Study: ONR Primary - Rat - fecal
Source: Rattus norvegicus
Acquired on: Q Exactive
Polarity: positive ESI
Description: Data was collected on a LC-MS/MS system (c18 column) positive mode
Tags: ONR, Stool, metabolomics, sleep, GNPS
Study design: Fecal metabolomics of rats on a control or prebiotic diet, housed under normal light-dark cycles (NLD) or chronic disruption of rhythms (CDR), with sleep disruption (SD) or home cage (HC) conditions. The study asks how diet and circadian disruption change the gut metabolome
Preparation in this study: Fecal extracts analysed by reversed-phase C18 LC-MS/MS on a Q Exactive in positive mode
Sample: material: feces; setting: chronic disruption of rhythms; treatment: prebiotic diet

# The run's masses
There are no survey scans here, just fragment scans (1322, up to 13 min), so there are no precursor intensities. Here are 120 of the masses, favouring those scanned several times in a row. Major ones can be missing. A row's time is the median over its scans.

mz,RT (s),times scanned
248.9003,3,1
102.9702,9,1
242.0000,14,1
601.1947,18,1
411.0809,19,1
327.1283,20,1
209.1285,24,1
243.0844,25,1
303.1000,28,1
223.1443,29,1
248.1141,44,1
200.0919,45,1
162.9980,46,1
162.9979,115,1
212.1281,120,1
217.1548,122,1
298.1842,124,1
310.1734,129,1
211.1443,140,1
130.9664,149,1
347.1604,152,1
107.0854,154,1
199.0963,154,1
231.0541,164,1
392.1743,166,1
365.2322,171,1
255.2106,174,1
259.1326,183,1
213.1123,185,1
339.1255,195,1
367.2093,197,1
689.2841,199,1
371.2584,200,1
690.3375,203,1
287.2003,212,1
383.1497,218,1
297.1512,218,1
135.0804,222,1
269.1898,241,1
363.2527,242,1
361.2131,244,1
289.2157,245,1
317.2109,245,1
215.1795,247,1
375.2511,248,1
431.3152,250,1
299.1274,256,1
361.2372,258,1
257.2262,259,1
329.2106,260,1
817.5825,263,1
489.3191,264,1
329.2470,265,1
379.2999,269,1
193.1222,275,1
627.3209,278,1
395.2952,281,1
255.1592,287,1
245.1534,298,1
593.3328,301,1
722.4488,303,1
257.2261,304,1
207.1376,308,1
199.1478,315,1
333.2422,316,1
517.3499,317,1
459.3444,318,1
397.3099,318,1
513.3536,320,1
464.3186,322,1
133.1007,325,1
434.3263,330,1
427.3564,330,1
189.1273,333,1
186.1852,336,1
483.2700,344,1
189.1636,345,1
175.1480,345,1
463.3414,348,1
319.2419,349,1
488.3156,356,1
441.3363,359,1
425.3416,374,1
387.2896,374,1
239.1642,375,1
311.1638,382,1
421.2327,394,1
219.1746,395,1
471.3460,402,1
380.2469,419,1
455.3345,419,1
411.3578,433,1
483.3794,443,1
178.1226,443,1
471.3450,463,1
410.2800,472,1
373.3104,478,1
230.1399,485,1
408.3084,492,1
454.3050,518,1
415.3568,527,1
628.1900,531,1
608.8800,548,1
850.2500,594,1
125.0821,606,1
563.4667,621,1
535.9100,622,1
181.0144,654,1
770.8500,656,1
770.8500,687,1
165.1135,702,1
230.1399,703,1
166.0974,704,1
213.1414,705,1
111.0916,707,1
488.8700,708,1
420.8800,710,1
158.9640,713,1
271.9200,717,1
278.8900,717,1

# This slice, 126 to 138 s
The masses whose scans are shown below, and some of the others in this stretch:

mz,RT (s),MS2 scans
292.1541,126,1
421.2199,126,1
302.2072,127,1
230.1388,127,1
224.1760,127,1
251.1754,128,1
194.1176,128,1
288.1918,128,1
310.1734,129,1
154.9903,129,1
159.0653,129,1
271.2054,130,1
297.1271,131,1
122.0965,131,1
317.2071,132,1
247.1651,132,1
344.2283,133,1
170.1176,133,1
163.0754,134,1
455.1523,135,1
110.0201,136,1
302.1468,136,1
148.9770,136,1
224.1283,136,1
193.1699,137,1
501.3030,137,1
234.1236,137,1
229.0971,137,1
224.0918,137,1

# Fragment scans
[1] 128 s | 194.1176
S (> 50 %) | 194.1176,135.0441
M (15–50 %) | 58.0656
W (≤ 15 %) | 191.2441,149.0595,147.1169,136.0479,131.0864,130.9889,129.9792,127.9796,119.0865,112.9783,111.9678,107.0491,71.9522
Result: [M]+ of C11H16NO2; a weak lead is (4-carboxyphenyl)methyl-trimethylazanium, C[N+](C)(C)Cc1ccc(C(=O)O)cc1 or something close to it.
Structure candidates for C11H16NO2 [M]+, most likely first:
  (4-carboxyphenyl)methyl-trimethylazanium, C[N+](C)(C)Cc1ccc(C(=O)O)cc1, p=48%
  (3-carboxyphenyl)methyl-trimethylazanium, C[N+](C)(C)Cc1cccc(C(=O)O)c1, p=6%
  other, p=46%
Peak assignments:
  194.1176 C11H16NO2+ (precursor)
  135.0441 C8H7O2+ (C3H9N lost)
  58.0656 C3H8N+

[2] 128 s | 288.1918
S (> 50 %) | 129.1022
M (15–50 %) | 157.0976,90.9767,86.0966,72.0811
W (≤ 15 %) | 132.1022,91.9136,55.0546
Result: Ion C13H26N3O4+, likely [M+H]+ of C13H25N3O4; structure open.
Structure candidates for C13H25N3O4 [M+H]+, most likely first:
  Gly-Val-Leu, CC(C)CC(NC(=O)C(NC(=O)CN)C(C)C)C(=O)O, p=32%
  Gly-Val-Ile, CCC(C)C(NC(=O)C(NC(=O)CN)C(C)C)C(=O)O, p=7%
  other, p=61%
Peak assignments:
  157.0976 C7H13N2O2+
  132.1022 C6H14NO2+
  129.1022 C6H13N2O+
  86.0966 C5H12N+
  72.0811 C4H10N+

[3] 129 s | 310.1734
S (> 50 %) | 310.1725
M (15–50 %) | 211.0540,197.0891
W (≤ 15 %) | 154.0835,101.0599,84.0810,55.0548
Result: Appears at about the same time as scan 2, and the two masses fit one molecule, C13H25N3O4, as [M+H]+ there and [M+Na]+ here. That would make the ion C13H25N3NaO4+.
Peak assignments:
  310.1725 C13H25N3NaO4+ (precursor)
  197.0891 C7H14N2NaO3+
  154.0835 C6H13NNaO2+
  101.0599 C5H9O2+
  84.0810 C5H10N+
  55.0548 C4H7+

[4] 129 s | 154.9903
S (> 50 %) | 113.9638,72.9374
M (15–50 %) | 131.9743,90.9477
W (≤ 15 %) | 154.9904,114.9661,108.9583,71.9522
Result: Likely inorganic or metal-containing ion.

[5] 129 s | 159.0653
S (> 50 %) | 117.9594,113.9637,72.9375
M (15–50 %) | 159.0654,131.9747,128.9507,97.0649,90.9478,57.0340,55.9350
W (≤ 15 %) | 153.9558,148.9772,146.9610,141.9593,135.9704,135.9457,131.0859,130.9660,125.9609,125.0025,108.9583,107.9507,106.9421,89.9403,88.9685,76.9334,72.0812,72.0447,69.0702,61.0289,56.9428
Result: Best ion formula, uncertain: C7H11O4+. This spectrum alone may not be enough to confirm it. Some main peaks are unassigned, so the spectrum may be mixed.

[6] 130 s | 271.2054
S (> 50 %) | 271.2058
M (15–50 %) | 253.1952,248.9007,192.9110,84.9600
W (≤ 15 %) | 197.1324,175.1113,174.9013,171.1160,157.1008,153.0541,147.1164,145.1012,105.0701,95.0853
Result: Composition C19H27O+; not identified further.
Structure candidates, most likely first:
  CC1=CC2=CCC3C(CCC4(C)C(=O)CCC34)C2CC1 as [M+H]+, p=11%
  Dehydroepiandrosterone, CC12CCC3C(CC=C4CC(O)CCC43C)C1CCC2=O as [M+H-H2O]+, p=8%
  C=C1CCC2C(=CCC3C2CCC2(C)C(=O)CCC32)C1 as [M+H]+, p=8%
  Androsta-3,5-dien-17-one, CC12CCC3C(CC=C4C=CCCC43C)C1CCC2=O as [M+H]+, p=6%
  androstanedione, CC12CCC3C(CCC4CC(=O)CCC43C)C1CCC2=O as [M+H-H2O]+, p=4%
  other, p=63%
Peak assignments:
  271.2058 C19H27O+ (precursor)
  253.1952 C19H25+ (H2O lost)
  197.1324 C15H17+ (C4H10O lost)
  175.1113 C12H15O+ (C7H12 lost)
  157.1008 C12H13+
  147.1164 C11H15+
  145.1012 C11H13+
  105.0701 C8H9+
  95.0853 C7H11+

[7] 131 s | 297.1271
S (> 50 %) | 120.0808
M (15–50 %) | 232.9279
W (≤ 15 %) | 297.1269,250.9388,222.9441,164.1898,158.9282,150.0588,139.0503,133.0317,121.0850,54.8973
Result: [M+H]+ of C14H20N2O3S; probably H-Phe-Met-OH, CSCCC(NC(=O)C(N)Cc1ccccc1)C(=O)O or a near isomer. Class: Carboxylic acids and derivatives.
Peak assignments:
  297.1269 C14H21N2O3S+ (precursor)
  150.0588 C5H12NO2S+
  120.0808 C8H10N+

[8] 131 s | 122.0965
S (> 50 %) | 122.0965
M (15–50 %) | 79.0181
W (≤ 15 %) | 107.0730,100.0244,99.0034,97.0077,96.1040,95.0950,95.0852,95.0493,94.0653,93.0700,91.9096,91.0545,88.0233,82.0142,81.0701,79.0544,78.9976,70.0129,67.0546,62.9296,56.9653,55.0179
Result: Ion C8H12N+, likely [M+H]+ of C8H11N; structure open.

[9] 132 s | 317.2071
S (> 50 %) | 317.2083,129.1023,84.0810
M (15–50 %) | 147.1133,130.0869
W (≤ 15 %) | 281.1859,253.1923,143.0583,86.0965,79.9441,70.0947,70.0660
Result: Ion C15H29N2O5+, likely [M+H]+ of C15H28N2O5; structure open.
Structure candidates for C15H28N2O5 [M+H]+, most likely first:
  9-[[(1S)-5-amino-1-carboxypentyl]amino]-9-oxononanoic acid, NCCCCC(NC(=O)CCCCCCCC(=O)O)C(=O)O (in silico), p=17%
  9-[[(5S)-5-amino-5-carboxypentyl]amino]-9-oxononanoic acid, NC(CCCCNC(=O)CCCCCCCC(=O)O)C(=O)O, p=11%
  other, p=72%
Peak assignments:
  317.2083 C15H29N2O5+ (precursor)
  281.1859 C15H25N2O3+ (2 H2O lost)
  253.1923 C14H25N2O2+ (CH2O2 + H2O lost)
  147.1133 C6H15N2O2+
  130.0869 C6H12NO2+
  129.1023 C6H13N2O+
  86.0965 C5H12N+
  84.0810 C5H10N+
  70.0660 C4H8N+

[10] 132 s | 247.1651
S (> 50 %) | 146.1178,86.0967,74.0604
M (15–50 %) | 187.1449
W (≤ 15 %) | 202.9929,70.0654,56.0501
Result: Ion C11H23N2O4+, likely [M+H]+ of C11H22N2O4; structure open.
Structure candidates for C11H22N2O4 [M+H]+, most likely first:
  COC(=O)C(CC(C)C)NC(=O)C(N)C(C)O (in silico), p=10%
  CCC(C)C(NC(=O)C(N)C(C)O)C(=O)OC (in silico), p=3%
  other, p=87%
Peak assignments:
  187.1449 C9H19N2O2+ (C2H4O2 lost)
  146.1178 C7H16NO2+
  86.0967 C5H12N+
  74.0604 C3H8NO+
  70.0654 C4H8N+
  56.0501 C3H6N+

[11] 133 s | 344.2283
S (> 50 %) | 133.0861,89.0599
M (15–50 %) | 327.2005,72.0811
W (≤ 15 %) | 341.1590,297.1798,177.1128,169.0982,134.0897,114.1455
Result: [M+NH4]+ of C14H30O8: heptaethylene glycol, OCCOCCOCCOCCOCCOCCOCCO. Class: Organooxygen compounds.
Structure candidates for C14H30O8 [M+NH4]+, most likely first:
  heptaethylene glycol, OCCOCCOCCOCCOCCOCCOCCO, p=94%
  other, p=6%
Peak assignments:
  327.2005 C14H31O8+ (NH3 lost)
  177.1128 C8H17O4+ (*CCOCCOCCOCCO)
  133.0861 C6H13O3+ (*CCOCCOCCO)
  89.0599 C4H9O2+ (*CCOCCO)

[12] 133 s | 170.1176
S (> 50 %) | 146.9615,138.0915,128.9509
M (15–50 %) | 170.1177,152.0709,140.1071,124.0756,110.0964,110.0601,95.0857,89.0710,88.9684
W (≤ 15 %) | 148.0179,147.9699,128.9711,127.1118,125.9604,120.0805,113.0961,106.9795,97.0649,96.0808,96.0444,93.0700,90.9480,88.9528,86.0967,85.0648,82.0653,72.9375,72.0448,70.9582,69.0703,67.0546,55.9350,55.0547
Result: Ion C9H16NO2+, likely [M+H]+ of C9H15NO2; structure open.

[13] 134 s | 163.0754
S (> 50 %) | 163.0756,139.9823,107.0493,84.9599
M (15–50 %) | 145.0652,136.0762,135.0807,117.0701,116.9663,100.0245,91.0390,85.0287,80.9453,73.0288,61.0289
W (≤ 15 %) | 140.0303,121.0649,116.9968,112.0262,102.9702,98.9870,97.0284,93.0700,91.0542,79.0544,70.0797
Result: Composition C10H11O2+; not identified further.

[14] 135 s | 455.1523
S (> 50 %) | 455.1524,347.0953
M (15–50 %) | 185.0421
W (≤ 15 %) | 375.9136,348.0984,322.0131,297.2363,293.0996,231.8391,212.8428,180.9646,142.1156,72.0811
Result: Ion C19H28NaO11+, likely [M+Na]+ of C19H28O11; structure open.
Structure candidates for C19H28O11 [M+Na]+, most likely first:
  Cc1ccc(OC2OC(CO)C(O)C(O)C2OC2OC(CO)C(O)C(O)C2O)cc1 (in silico), p=11%
  OCC1OC(OC2C(CO)OC(OCc3ccccc3)C(O)C2O)C(O)C(O)C1O, p=5%
  other, p=84%
Peak assignments:
  455.1524 C19H28NaO11+ (precursor)
  347.0953 C12H20NaO10+
  185.0421 C6H10NaO5+

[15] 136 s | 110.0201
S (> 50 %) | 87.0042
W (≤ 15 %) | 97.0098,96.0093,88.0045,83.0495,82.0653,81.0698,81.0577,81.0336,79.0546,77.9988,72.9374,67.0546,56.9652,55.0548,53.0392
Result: Likely inorganic or metal-containing ion. This scan alone may not settle the call.

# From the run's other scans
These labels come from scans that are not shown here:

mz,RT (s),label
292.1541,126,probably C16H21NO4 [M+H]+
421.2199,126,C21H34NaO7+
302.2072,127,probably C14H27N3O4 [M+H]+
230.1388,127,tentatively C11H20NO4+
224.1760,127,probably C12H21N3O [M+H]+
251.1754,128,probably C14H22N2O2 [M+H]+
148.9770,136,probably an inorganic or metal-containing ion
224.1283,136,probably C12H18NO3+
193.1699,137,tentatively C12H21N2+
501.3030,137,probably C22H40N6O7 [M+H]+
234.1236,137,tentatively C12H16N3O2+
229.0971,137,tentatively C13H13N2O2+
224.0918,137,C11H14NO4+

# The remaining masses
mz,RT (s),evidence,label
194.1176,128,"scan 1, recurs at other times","tentatively (4-carboxyphenyl)methyl-trimethylazanium or an isomer, C11H16NO2 [M]+, usually a lab contaminant (perhaps background, or a peak's tail)"
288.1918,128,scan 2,probably C13H25N3O4 [M+H]+
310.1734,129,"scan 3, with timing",probably [M+Na]+ of the molecule that gives 288.1918 (C13H25N3O4)
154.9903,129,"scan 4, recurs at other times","probably an inorganic or metal-containing ion (perhaps background, or a peak's tail)"
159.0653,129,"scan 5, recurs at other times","tentatively C7H11O4+ (the spectrum may be mixed) (perhaps background, or a peak's tail)"
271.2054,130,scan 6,C19H27O+
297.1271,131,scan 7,"likely H-Phe-Met-OH or an isomer, C14H20N2O3S [M+H]+"
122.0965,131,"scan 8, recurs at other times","probably C8H11N [M+H]+ (perhaps background, or a peak's tail)"
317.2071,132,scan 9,probably C15H28N2O5 [M+H]+
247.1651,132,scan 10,probably C11H22N2O4 [M+H]+
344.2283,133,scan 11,"heptaethylene glycol, C14H30O8 [M+NH4]+, usually a lab contaminant"
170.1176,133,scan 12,probably C9H15NO2 [M+H]+
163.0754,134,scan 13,probably C10H11O2+
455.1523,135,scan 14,probably C19H28O11 [M+Na]+
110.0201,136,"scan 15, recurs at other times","probably an inorganic or metal-containing ion (perhaps background, or a peak's tail)"
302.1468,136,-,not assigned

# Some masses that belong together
- At 128 s, 2 masses probably come from one molecule, C13H25N3O4: 288.1918 [M+H]+ and 310.1734 [M+Na]+.